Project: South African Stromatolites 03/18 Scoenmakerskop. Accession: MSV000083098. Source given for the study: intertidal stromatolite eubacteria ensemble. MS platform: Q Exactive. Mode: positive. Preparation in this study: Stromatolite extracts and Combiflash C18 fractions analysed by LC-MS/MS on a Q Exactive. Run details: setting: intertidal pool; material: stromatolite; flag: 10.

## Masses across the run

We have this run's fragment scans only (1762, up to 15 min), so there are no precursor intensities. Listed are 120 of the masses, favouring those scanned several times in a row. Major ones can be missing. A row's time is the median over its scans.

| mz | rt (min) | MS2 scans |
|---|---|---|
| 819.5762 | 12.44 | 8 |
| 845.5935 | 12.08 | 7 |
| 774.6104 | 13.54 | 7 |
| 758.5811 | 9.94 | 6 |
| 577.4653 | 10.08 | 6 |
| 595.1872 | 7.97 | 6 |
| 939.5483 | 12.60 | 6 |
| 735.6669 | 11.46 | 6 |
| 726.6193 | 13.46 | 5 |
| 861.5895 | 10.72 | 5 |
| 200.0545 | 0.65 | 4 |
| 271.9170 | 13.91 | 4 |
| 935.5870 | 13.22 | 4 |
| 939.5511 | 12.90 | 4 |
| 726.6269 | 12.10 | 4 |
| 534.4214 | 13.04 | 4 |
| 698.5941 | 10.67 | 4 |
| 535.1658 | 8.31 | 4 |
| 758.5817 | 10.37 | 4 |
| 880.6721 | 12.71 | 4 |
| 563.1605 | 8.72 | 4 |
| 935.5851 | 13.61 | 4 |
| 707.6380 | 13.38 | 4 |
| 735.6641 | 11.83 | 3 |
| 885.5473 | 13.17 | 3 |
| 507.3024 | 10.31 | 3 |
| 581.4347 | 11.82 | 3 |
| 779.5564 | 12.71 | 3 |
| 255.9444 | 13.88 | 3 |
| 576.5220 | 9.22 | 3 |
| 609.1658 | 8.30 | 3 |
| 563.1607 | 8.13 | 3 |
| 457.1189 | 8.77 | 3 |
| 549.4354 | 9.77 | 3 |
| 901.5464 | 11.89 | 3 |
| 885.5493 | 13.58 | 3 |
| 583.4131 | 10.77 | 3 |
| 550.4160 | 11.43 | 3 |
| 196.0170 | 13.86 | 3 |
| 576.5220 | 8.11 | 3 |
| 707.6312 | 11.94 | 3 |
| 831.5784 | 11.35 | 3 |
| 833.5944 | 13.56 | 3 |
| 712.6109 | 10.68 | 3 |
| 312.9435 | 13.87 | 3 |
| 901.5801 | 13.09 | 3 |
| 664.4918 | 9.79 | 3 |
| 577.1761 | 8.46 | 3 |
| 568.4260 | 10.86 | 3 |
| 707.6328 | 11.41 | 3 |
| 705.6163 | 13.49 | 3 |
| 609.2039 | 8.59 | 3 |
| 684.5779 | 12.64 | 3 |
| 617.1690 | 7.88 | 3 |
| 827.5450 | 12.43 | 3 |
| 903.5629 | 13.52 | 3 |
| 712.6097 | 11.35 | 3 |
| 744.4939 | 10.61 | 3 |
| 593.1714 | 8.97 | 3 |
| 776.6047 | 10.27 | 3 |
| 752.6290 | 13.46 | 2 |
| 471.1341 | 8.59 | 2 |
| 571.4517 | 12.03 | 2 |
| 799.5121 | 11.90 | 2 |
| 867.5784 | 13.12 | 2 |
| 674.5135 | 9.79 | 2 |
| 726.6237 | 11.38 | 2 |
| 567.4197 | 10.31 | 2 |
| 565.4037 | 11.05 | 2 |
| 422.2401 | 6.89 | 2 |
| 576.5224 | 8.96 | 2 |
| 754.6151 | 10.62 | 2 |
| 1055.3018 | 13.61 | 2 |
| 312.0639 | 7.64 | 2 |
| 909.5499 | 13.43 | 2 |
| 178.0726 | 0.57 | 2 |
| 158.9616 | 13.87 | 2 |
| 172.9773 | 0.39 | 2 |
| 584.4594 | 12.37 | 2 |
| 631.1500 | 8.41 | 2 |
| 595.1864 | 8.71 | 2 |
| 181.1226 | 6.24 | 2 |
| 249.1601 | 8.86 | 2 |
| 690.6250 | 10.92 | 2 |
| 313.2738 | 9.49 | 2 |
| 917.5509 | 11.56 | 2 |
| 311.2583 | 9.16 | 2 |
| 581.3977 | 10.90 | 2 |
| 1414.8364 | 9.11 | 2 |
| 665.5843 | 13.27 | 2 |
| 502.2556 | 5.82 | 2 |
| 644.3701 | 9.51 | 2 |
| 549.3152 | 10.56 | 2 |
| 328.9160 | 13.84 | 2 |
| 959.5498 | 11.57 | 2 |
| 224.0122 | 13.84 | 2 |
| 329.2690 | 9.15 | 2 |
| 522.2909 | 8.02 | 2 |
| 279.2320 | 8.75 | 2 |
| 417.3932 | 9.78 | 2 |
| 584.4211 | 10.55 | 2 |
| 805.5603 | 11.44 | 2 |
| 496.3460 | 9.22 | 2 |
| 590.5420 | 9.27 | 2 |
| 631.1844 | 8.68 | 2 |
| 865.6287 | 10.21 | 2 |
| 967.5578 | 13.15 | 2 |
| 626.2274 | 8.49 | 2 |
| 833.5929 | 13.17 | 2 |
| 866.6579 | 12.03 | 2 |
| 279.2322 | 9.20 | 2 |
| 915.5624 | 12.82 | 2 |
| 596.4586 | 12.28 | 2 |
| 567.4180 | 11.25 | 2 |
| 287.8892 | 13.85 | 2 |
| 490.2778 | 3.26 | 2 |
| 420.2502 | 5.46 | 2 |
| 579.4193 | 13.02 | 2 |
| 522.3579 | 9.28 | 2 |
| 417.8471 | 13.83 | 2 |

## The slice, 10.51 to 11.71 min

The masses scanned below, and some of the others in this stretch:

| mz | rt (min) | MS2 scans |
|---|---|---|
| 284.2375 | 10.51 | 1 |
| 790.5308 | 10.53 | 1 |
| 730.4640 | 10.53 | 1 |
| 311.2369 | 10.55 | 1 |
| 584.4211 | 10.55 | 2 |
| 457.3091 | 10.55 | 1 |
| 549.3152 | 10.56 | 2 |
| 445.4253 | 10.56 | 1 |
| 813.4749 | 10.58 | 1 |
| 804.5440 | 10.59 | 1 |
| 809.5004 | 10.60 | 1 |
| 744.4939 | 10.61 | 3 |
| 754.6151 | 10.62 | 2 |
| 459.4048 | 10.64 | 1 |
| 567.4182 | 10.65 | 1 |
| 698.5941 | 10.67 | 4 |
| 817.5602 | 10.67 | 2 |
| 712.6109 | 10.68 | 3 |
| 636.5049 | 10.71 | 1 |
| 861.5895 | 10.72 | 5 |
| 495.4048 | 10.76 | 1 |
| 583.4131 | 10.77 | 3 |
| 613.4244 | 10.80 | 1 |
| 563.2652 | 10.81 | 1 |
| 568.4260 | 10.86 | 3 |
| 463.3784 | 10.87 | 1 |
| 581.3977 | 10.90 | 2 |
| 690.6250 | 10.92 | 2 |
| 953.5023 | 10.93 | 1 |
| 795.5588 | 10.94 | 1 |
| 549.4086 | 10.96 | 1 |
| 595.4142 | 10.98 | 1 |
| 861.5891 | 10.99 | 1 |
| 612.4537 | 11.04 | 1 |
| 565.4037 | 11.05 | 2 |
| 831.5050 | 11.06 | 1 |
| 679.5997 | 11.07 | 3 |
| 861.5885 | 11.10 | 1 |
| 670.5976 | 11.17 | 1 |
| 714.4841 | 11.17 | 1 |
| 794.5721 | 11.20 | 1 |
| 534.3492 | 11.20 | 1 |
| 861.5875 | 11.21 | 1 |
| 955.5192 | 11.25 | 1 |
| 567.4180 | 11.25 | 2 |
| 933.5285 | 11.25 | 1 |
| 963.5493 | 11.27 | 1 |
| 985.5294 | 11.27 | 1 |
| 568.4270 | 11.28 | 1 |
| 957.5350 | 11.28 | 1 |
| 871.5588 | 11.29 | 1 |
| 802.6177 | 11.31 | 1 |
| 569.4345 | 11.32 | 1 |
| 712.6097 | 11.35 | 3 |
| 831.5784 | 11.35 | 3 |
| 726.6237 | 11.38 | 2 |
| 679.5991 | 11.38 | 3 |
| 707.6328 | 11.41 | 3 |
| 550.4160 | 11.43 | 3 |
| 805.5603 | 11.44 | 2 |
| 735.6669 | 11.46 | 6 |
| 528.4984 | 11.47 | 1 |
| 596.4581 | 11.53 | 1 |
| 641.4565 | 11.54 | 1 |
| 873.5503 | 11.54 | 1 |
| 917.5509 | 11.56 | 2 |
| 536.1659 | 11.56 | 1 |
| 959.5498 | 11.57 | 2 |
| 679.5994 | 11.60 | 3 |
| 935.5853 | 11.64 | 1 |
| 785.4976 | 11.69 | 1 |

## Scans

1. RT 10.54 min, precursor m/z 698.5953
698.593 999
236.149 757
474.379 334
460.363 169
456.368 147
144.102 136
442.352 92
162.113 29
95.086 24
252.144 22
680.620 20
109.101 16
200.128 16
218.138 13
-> DGTS or DGTA betaine lipid; DGTS 31:0; C41H79NO7; [M+H]+.
Peak assignments: 698.593 precursor; 474.379 C26H52NO6+; 460.363 C25H50NO6+; 456.368 C26H50NO5+; 442.352 C25H48NO5+; 236.149 C10H22NO5+; 144.102 C7H14NO2+

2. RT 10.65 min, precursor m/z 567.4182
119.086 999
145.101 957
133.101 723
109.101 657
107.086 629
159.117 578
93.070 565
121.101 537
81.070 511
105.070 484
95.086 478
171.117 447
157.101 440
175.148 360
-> The ion is C40H55O2+. Estimated probability 1.00. Class: Prenol lipids.
Peak assignments: 175.148 C13H19+; 171.117 C13H15+; 159.117 C12H15+; 157.101 C12H13+; 145.101 C11H13+; 133.101 C10H13+; 121.101 C9H13+; 119.086 C9H11+; 109.101 C8H13+; 107.086 C8H11+; 105.070 C8H9+; 95.086 C7H11+; 93.070 C7H9+; 81.070 C6H9+

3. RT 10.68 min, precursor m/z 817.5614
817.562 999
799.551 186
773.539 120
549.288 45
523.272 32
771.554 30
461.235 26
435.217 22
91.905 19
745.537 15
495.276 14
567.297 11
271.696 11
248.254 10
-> Precursor loses H2O to 799.551, CH2O2 to 771.554.

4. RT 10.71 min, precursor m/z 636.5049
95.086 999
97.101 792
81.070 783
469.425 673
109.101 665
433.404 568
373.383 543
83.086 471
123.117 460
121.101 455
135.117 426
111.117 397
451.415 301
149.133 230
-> By mass alone: 149.133 C11H17+, 135.117 C10H15+, 123.117 C9H15+, 121.101 C9H13+, 111.117 C8H15+, 109.101 C8H13+, 97.101 C7H13+, 95.086 C7H11+, 83.086 C6H11+, 81.070 C6H9+.

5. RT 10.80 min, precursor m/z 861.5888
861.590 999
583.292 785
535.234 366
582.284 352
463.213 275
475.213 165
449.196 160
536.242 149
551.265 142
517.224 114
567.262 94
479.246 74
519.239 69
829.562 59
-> Best ion formula, uncertain: C54H77N4O5+. Estimated probability 0.57.
Peak assignments: 861.590 precursor; 829.562 C53H73N4O4+ loss of CH4O; 583.292 C34H39N4O5+; 582.284 C34H38N4O5+•; 567.262 C33H35N4O5+; 551.265 C33H35N4O4+; 535.234 C32H31N4O4+; 519.239 C32H31N4O3+; 517.224 C34H31NO4+•; 475.213 C30H27N4O2+; 463.213 C29H27N4O2+; 449.196 C28H25N4O2+
Structure candidates for C54H76N4O5 [M+H]+, most likely first: 0.04 CCc1c(C)c2[nH]c1=Cc1[nH]c3c(c1C)C(=O)C(C(=O)OC)C3=C1NC(=Cc3[nH]c(c(C)c3C)C=2)C(C)C1CCC(=O)OCC=C(C)CCCC(C)CCCC(C)CCCC(C)C; 0.03 CCC1c2cc3cc4c([nH]3)c(c3nc(cc5[nH]c(cc(n2)C1C)c(C(C)=O)c5C)C(C)C3CCC(=O)OCC=C(C)CCCC(C)CCCC(C)CCCC(C)C)C(C(=O)OC)C4; 0.03 C=Cc1c2[nH]c(c1C)C=C1NC(C3=c4[nH]c(c(C)c4=C(O)C3C(=O)OC)C=c3[nH]c(c(C)c3CC)=C2)C(CCC(=O)OCC=C(C)CCCC(C)CCCC(C)CCCCC)C1C; 0.90 none of these

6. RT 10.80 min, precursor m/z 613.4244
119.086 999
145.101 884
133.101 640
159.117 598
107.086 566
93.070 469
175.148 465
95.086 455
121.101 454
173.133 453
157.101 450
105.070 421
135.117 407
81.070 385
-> Best ion formula, uncertain: C41H57O4+. Estimated probability 0.72.
Peak assignments: 175.148 C13H19+; 173.133 C13H17+; 159.117 C12H15+; 157.101 C12H13+; 145.101 C11H13+; 135.117 C10H15+; 133.101 C10H13+; 121.101 C9H13+; 119.086 C9H11+; 107.086 C8H11+; 105.070 C8H9+; 95.086 C7H11+; 93.070 C7H9+; 81.070 C6H9+

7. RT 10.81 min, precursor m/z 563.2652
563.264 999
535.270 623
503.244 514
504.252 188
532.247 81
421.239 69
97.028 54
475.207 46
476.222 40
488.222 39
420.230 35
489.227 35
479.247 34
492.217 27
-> Best ion formula, uncertain: C34H35N4O4+. Estimated probability 0.82. Class: Tetrapyrroles and derivatives.
Peak assignments: 563.264 precursor; 535.270 C33H35N4O3+ loss of CO; 532.247 C33H32N4O3+•; 503.244 C32H31N4O2+ loss of C2H4O2; 492.217 C32H30NO4+ loss of C2H5N3; 489.227 C31H29N4O2+ loss of C3H6O2; 488.222 C33H30NO3+ loss of CH5N3O; 476.222 C32H30NO3+ loss of C2H5N3O; 97.028 C5H5O2+
Structure candidates for C34H34N4O4 [M+H]+, most likely first: 0.10 C=CC1=C(C)c2cc3[nH]c(cc4nc(cc5[nH]c(cc1n2)c(C)c5CCC(=O)O)C(CCOC=O)=C4C)c(C)c3C=C; 0.90 none of these

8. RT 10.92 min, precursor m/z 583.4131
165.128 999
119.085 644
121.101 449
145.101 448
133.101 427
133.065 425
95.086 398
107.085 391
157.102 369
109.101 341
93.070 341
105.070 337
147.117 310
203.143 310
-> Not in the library, but it fragments like Astaxanthin (CC(C=CC=C(C)C=CC1C(C)C(=O)C(=O)CC1(C)C)=CC=CC=C(C)C=CC=C(C)C=CC1C(C)C(=O)C(=O)CC1(C)C) offset by -13.9793 = +H2 -O. Ion C40H55O3+, neutral C40H54O3. The link is tentative.
Peak assignments: 157.102 C12H13+; 147.117 C11H15+; 145.101 C11H13+; 133.101 C10H13+; 133.065 C9H9O+; 121.101 C9H13+; 119.085 C9H11+; 109.101 C8H13+; 107.085 C8H11+; 105.070 C8H9+; 95.086 C7H11+; 93.070 C7H9+

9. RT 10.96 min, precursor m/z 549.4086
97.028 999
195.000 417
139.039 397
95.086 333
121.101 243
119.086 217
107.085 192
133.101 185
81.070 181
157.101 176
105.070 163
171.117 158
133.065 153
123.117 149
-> Best ion formula, uncertain: C40H53O+. Estimated probability 0.76.
Peak assignments: 171.117 C13H15+; 157.101 C12H13+; 133.101 C10H13+; 133.065 C9H9O+; 123.117 C9H15+; 121.101 C9H13+; 119.086 C9H11+; 107.085 C8H11+; 105.070 C8H9+; 95.086 C7H11+; 81.070 C6H9+

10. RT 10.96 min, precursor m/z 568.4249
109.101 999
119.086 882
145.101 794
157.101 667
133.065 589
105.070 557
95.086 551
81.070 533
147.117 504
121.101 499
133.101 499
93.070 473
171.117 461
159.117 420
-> Best ion formula, uncertain: C40H55O2+. The selected precursor is its M+1 isotope peak. Estimated probability 0.65.

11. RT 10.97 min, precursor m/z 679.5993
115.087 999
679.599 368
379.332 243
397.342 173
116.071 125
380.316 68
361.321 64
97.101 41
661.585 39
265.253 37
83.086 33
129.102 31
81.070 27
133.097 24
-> Ion C41H79N2O5+, likely [M+H]+ of C41H78N2O5; structure open. Estimated probability 0.98. Class: Carboxylic acids and derivatives.
Peak assignments: 679.599 precursor; 397.342 C23H45N2O3+; 380.316 C23H42NO3+; 379.332 C23H43N2O2+; 361.321 C23H41N2O+; 116.071 C5H10NO2+; 115.087 C5H11N2O+; 97.101 C7H13+
Structure candidates for C41H78N2O5 [M+H]+, most likely first: 0.10 CCCCCCCCC=CCCCCCCCC(=O)OC(CCCCCCCCCCCCCCC)CC(=O)NC(CCCN)C(=O)O (in silico); 0.10 CCCCCCCCC=CCCCCCCCC(=O)OC(CCCCCCCCC)CCCCCCCC(=O)NC(CCCN)C(=O)O; 0.80 none of these

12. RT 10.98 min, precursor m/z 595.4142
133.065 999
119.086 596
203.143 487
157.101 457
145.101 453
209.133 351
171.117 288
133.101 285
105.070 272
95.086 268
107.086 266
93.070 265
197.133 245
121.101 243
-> Best ion formula, uncertain: C41H55O3+. Estimated probability 0.58.
Peak assignments: 209.133 C16H17+; 203.143 C14H19O+; 197.133 C15H17+; 171.117 C13H15+; 157.101 C12H13+; 145.101 C11H13+; 133.101 C10H13+; 133.065 C9H9O+; 121.101 C9H13+; 119.086 C9H11+; 107.086 C8H11+; 105.070 C8H9+; 95.086 C7H11+; 93.070 C7H9+

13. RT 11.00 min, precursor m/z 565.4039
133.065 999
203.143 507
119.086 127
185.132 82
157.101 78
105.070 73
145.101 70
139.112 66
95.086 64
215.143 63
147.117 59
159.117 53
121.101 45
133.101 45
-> [M+H]+ of Canthaxanthin (Euglenanone) (C40H52O2); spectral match. CC(C=CC=C(C)C=CC1=C(C)C(=O)CCC1(C)C)=CC=CC=C(C)C=CC=C(C)C=CC1=C(C)C(=O)CCC1(C)C Stereochemistry is not determined. Belongs to Lipids and lipid-like molecules > Prenol lipids.
Peak assignments: 215.143 C15H19O+; 203.143 C14H19O+ from *C=C(C)C=CC1=C(C)C(=O)CCC1(C)C; 185.132 C14H17+; 159.117 C12H15+; 157.101 C12H13+; 147.117 C11H15+; 145.101 C11H13+; 139.112 C9H15O+ from *C1=C(C)C(=O)CCC1(C)C; 133.101 C10H13+; 133.065 C9H9O+; 121.101 C9H13+; 119.086 C9H11+; 105.070 C8H9+; 95.086 C7H11+

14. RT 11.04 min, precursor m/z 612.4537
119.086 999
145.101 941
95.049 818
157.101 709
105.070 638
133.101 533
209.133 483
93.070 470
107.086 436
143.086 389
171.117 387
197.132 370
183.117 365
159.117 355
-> By mass alone: 171.117 C13H15+, 159.117 C12H15+, 157.101 C12H13+, 145.101 C11H13+, 143.086 C11H11+, 133.101 C10H13+, 119.086 C9H11+, 107.086 C8H11+, 105.070 C8H9+, 95.049 C6H7O+, 93.070 C7H9+.

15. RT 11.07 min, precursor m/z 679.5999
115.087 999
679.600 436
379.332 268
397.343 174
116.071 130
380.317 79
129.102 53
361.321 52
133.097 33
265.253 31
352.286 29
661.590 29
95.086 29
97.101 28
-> Ion C41H79N2O5+, likely [M+H]+ of C41H78N2O5; structure open. Estimated probability 0.98. Class: Carboxylic acids and derivatives.
Peak assignments: 679.600 precursor; 397.343 C23H45N2O3+; 380.317 C23H42NO3+; 379.332 C23H43N2O2+; 361.321 C23H41N2O+; 129.102 C6H13N2O+; 116.071 C5H10NO2+; 115.087 C5H11N2O+
Structure candidates for C41H78N2O5 [M+H]+, most likely first: 0.10 CCCCCCCCC=CCCCCCCCC(=O)OC(CCCCCCCCCCCCCCC)CC(=O)NC(CCCN)C(=O)O (in silico); 0.10 CCCCCCCCC=CCCCCCCCC(=O)OC(CCCCCCCCC)CCCCCCCC(=O)NC(CCCN)C(=O)O; 0.80 none of these

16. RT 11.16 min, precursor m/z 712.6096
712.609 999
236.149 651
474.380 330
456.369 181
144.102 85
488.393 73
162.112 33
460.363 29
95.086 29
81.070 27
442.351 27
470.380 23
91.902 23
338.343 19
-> Fragments are those of a DGTS or DGTA betaine lipid. Mass fits DGTS 32:0, C42H81NO7, as [M+H]+.
Peak assignments: 712.609 precursor; 474.380 C26H52NO6+; 460.363 C25H50NO6+; 456.369 C26H50NO5+; 236.149 C10H22NO5+; 162.112 C7H16NO3+; 144.102 C7H14NO2+; 95.086 C7H11+; 81.070 C6H9+

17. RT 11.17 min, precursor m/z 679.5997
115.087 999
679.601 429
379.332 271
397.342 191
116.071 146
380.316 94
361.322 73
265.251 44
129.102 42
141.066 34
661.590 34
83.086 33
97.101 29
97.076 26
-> Ion C41H79N2O5+, likely [M+H]+ of C41H78N2O5; structure open. Estimated probability 0.98. Class: Carboxylic acids and derivatives.
Peak assignments: 679.601 precursor; 397.342 C23H45N2O3+; 380.316 C23H42NO3+; 379.332 C23H43N2O2+; 361.322 C23H41N2O+; 129.102 C6H13N2O+; 116.071 C5H10NO2+; 115.087 C5H11N2O+
Structure candidates for C41H78N2O5 [M+H]+, most likely first: 0.10 CCCCCCCCC=CCCCCCCCC(=O)OC(CCCCCCCCCCCCCCC)CC(=O)NC(CCCN)C(=O)O (in silico); 0.10 CCCCCCCCC=CCCCCCCCC(=O)OC(CCCCCCCCC)CCCCCCCC(=O)NC(CCCN)C(=O)O; 0.80 none of these

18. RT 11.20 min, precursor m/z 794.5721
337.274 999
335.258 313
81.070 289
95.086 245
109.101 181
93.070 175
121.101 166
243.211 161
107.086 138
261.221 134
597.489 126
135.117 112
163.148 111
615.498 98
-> Best ion formula, uncertain: C45H81NO8P+. Estimated probability 0.86.
Peak assignments: 615.498 C39H67O5+ loss of C6H14NO3P; 337.274 C21H37O3+; 335.258 C21H35O3+; 261.221 C18H29O+; 243.211 C18H27+; 163.148 C12H19+; 135.117 C10H15+; 121.101 C9H13+; 109.101 C8H13+; 107.086 C8H11+; 95.086 C7H11+; 93.070 C7H9+; 81.070 C6H9+

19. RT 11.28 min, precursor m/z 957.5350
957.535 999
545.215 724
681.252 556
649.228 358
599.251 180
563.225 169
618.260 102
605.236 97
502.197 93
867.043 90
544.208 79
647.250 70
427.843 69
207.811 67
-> Best ion formula, uncertain: C55H74N4NaO9+. Another ion of the same compound would help confirm this. Estimated probability 0.55.
Peak assignments: 957.535 precursor; 681.252 C35H38N4NaO9+; 605.236 C33H34N4NaO6+

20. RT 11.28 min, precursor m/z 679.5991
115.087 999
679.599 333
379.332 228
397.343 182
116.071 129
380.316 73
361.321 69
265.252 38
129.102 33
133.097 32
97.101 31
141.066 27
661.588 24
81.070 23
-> Ion C41H79N2O5+, likely [M+H]+ of C41H78N2O5; structure open. Estimated probability 0.98. Class: Carboxylic acids and derivatives.
Peak assignments: 679.599 precursor; 397.343 C23H45N2O3+; 380.316 C23H42NO3+; 379.332 C23H43N2O2+; 361.321 C23H41N2O+; 116.071 C5H10NO2+; 115.087 C5H11N2O+
Structure candidates for C41H78N2O5 [M+H]+, most likely first: 0.10 CCCCCCCCC=CCCCCCCCC(=O)OC(CCCCCCCCCCCCCCC)CC(=O)NC(CCCN)C(=O)O (in silico); 0.10 CCCCCCCCC=CCCCCCCCC(=O)OC(CCCCCCCCC)CCCCCCCC(=O)NC(CCCN)C(=O)O; 0.80 none of these

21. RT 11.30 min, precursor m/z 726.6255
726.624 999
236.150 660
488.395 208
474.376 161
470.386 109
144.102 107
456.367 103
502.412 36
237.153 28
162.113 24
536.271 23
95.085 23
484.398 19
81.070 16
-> Lipid: DGTS 33:0 (C43H83NO7, [M+H]+).
Peak assignments: 726.624 precursor; 502.412 C28H56NO6+; 488.395 C27H54NO6+; 470.386 C27H52NO5+; 456.367 C26H50NO5+; 236.150 C10H22NO5+; 144.102 C7H14NO2+

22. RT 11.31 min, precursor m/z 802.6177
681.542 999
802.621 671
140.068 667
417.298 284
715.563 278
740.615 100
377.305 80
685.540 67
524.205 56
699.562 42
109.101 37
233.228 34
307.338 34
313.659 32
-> Best ion formula, uncertain: C46H85NNaO8+. Another ion of the same compound would help confirm this. Estimated probability 0.53.
Peak assignments: 802.621 precursor; 740.615 C45H83NNaO5+ loss of CH2O3; 681.542 C42H74NaO5+ loss of C4H11NO3; 417.298 C24H42NaO4+; 377.305 C24H41O3+; 140.068 C5H11NNaO2+

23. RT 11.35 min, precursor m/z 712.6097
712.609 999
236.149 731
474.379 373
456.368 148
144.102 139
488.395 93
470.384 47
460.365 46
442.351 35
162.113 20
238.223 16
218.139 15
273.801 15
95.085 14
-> Level 3: DGTS 32:0 | C42H81NO7 | [M+H]+.
Peak assignments: 712.609 precursor; 488.395 C27H54NO6+; 474.379 C26H52NO6+; 470.384 C27H52NO5+; 460.365 C25H50NO6+; 456.368 C26H50NO5+; 442.351 C25H48NO5+; 236.149 C10H22NO5+; 144.102 C7H14NO2+

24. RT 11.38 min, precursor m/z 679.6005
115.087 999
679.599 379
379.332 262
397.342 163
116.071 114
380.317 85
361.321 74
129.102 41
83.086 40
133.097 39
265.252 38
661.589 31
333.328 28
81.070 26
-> Ion C41H79N2O5+, likely [M+H]+ of C41H78N2O5; structure open. Estimated probability 0.98. Class: Carboxylic acids and derivatives.
Peak assignments: 679.599 precursor; 397.342 C23H45N2O3+; 380.317 C23H42NO3+; 379.332 C23H43N2O2+; 361.321 C23H41N2O+; 129.102 C6H13N2O+; 116.071 C5H10NO2+; 115.087 C5H11N2O+
Structure candidates for C41H78N2O5 [M+H]+, most likely first: 0.10 CCCCCCCCC=CCCCCCCCC(=O)OC(CCCCCCCCCCCCCCC)CC(=O)NC(CCCN)C(=O)O (in silico); 0.10 CCCCCCCCC=CCCCCCCCC(=O)OC(CCCCCCCCC)CCCCCCCC(=O)NC(CCCN)C(=O)O; 0.80 none of these

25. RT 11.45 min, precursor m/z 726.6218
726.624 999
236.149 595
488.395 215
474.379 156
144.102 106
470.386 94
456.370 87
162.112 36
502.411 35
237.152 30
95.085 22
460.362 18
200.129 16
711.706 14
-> Level 3: DGTS 33:0 | C43H83NO7 | [M+H]+.
Peak assignments: 726.624 precursor; 502.411 C28H56NO6+; 488.395 C27H54NO6+; 474.379 C26H52NO6+; 470.386 C27H52NO5+; 456.370 C26H50NO5+; 236.149 C10H22NO5+; 162.112 C7H16NO3+; 144.102 C7H14NO2+

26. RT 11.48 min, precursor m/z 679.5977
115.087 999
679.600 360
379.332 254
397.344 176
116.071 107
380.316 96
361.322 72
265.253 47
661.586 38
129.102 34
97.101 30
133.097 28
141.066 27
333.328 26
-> Ion C41H79N2O5+, likely [M+H]+ of C41H78N2O5; structure open. Estimated probability 0.98. Class: Carboxylic acids and derivatives.
Peak assignments: 679.600 precursor; 397.344 C23H45N2O3+; 380.316 C23H42NO3+; 379.332 C23H43N2O2+; 361.322 C23H41N2O+; 265.253 C18H33O+; 116.071 C5H10NO2+; 115.087 C5H11N2O+
Structure candidates for C41H78N2O5 [M+H]+, most likely first: 0.10 CCCCCCCCC=CCCCCCCCC(=O)OC(CCCCCCCCCCCCCCC)CC(=O)NC(CCCN)C(=O)O (in silico); 0.10 CCCCCCCCC=CCCCCCCCC(=O)OC(CCCCCCCCC)CCCCCCCC(=O)NC(CCCN)C(=O)O; 0.80 none of these

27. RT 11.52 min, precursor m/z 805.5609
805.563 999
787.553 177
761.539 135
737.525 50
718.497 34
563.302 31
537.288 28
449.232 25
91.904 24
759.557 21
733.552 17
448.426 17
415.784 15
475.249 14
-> Precursor loses H2O to 787.553, CH2O2 to 759.557.

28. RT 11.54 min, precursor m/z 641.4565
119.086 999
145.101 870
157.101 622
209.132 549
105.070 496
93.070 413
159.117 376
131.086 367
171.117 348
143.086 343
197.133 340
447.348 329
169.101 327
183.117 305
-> Best ion formula, uncertain: C43H61O4+. Estimated probability 0.53.
Peak assignments: 447.348 C28H47O4+ loss of C15H14; 209.132 C16H17+; 197.133 C15H17+; 183.117 C14H15+; 171.117 C13H15+; 169.101 C13H13+; 159.117 C12H15+; 157.101 C12H13+; 145.101 C11H13+; 143.086 C11H11+; 131.086 C10H11+; 119.086 C9H11+; 105.070 C8H9+; 93.070 C7H9+

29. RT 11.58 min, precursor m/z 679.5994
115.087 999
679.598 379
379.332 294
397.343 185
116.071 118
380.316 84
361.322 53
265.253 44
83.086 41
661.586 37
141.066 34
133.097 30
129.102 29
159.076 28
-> Ion C41H79N2O5+, likely [M+H]+ of C41H78N2O5; structure open. Estimated probability 0.98. Class: Carboxylic acids and derivatives.
Peak assignments: 679.598 precursor; 397.343 C23H45N2O3+; 380.316 C23H42NO3+; 379.332 C23H43N2O2+; 361.322 C23H41N2O+; 265.253 C18H33O+; 116.071 C5H10NO2+; 115.087 C5H11N2O+; 83.086 C6H11+
Structure candidates for C41H78N2O5 [M+H]+, most likely first: 0.10 CCCCCCCCC=CCCCCCCCC(=O)OC(CCCCCCCCCCCCCCC)CC(=O)NC(CCCN)C(=O)O (in silico); 0.10 CCCCCCCCC=CCCCCCCCC(=O)OC(CCCCCCCCC)CCCCCCCC(=O)NC(CCCN)C(=O)O; 0.80 none of these

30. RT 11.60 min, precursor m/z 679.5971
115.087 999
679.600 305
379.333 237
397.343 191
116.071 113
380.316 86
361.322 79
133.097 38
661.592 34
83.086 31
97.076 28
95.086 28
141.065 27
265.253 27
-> Ion C41H79N2O5+, likely [M+H]+ of C41H78N2O5; structure open. Estimated probability 0.98. Class: Carboxylic acids and derivatives.
Peak assignments: 679.600 precursor; 397.343 C23H45N2O3+; 380.316 C23H42NO3+; 379.333 C23H43N2O2+; 361.322 C23H41N2O+; 116.071 C5H10NO2+; 115.087 C5H11N2O+
Structure candidates for C41H78N2O5 [M+H]+, most likely first: 0.10 CCCCCCCCC=CCCCCCCCC(=O)OC(CCCCCCCCCCCCCCC)CC(=O)NC(CCCN)C(=O)O (in silico); 0.10 CCCCCCCCC=CCCCCCCCC(=O)OC(CCCCCCCCC)CCCCCCCC(=O)NC(CCCN)C(=O)O; 0.80 none of these

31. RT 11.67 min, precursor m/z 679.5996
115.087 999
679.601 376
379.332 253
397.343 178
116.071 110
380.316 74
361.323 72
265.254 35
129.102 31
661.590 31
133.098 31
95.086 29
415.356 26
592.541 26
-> Ion C41H79N2O5+, likely [M+H]+ of C41H78N2O5; structure open. Estimated probability 0.98. Class: Carboxylic acids and derivatives.
Peak assignments: 679.601 precursor; 397.343 C23H45N2O3+; 380.316 C23H42NO3+; 379.332 C23H43N2O2+; 361.323 C23H41N2O+; 116.071 C5H10NO2+; 115.087 C5H11N2O+
Structure candidates for C41H78N2O5 [M+H]+, most likely first: 0.10 CCCCCCCCC=CCCCCCCCC(=O)OC(CCCCCCCCCCCCCCC)CC(=O)NC(CCCN)C(=O)O (in silico); 0.10 CCCCCCCCC=CCCCCCCCC(=O)OC(CCCCCCCCC)CCCCCCCC(=O)NC(CCCN)C(=O)O; 0.80 none of these

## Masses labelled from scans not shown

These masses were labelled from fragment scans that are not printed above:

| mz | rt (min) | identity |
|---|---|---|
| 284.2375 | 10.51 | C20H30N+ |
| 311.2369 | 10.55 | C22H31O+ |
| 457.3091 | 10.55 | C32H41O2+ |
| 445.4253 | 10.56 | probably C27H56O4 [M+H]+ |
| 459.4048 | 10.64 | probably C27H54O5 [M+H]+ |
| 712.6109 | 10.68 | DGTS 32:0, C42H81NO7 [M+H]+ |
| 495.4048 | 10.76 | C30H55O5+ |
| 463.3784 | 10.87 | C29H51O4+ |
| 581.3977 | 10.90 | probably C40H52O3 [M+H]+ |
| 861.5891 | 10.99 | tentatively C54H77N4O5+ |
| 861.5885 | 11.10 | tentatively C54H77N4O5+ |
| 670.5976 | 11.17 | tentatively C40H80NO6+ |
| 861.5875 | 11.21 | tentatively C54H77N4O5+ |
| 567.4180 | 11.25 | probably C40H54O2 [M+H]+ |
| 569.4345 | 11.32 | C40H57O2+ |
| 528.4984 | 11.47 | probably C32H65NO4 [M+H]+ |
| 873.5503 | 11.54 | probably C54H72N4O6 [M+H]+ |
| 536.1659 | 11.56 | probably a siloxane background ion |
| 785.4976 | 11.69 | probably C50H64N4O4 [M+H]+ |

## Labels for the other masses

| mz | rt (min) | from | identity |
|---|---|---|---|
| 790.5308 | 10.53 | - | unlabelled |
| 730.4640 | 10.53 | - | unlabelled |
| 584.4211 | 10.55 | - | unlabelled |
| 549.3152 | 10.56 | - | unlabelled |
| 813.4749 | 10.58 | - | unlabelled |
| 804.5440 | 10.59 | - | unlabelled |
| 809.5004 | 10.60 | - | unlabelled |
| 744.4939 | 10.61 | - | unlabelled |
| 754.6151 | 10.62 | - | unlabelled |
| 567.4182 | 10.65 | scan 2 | C40H55O2+ |
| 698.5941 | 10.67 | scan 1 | DGTS 31:0, C41H79NO7 [M+H]+ |
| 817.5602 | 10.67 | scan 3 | unlabelled |
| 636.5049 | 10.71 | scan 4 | unlabelled |
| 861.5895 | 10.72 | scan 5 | tentatively C54H77N4O5+ |
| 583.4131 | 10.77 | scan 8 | C40H55O3+ |
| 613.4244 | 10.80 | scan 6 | tentatively C41H57O4+ |
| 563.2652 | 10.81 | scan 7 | tentatively C34H35N4O4+ |
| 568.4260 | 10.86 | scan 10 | perhaps an isotope peak of C40H55O2+ |
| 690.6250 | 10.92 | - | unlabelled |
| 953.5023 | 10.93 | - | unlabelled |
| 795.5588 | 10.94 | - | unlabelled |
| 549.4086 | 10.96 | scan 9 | tentatively C40H53O+ |
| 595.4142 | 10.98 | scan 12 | tentatively C41H55O3+ |
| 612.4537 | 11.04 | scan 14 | unlabelled |
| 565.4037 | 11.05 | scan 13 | putatively Canthaxanthin (Euglenanone), C40H52O2 [M+H]+ |
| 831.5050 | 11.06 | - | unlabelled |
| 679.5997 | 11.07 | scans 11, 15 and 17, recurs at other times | probably C41H78N2O5 [M+H]+ (perhaps background, or a peak's tail) |
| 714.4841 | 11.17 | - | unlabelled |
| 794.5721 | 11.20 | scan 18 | tentatively C45H81NO8P+ |
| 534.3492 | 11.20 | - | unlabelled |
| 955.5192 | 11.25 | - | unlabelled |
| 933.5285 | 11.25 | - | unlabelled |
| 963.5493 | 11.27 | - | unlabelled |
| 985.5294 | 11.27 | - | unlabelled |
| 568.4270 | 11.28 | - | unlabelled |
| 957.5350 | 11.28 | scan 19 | tentatively C55H74N4NaO9+ |
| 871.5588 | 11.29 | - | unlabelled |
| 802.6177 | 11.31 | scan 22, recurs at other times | tentatively C46H85NNaO8+ (perhaps background, or a peak's tail) |
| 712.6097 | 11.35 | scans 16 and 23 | DGTS 32:0, C42H81NO7 [M+H]+ |
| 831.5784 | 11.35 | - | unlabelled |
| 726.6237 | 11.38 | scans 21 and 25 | DGTS 33:0, C43H83NO7 [M+H]+ |
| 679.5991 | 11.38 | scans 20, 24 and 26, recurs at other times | probably C41H78N2O5 [M+H]+ (perhaps background, or a peak's tail) |
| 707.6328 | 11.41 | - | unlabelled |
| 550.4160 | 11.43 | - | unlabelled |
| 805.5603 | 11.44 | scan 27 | unlabelled |
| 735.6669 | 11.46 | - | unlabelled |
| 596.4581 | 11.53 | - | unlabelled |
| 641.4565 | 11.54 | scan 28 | tentatively C43H61O4+ |
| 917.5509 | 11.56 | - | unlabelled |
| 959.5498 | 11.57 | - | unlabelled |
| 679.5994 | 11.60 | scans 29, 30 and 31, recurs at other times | probably C41H78N2O5 [M+H]+ (perhaps background, or a peak's tail) |
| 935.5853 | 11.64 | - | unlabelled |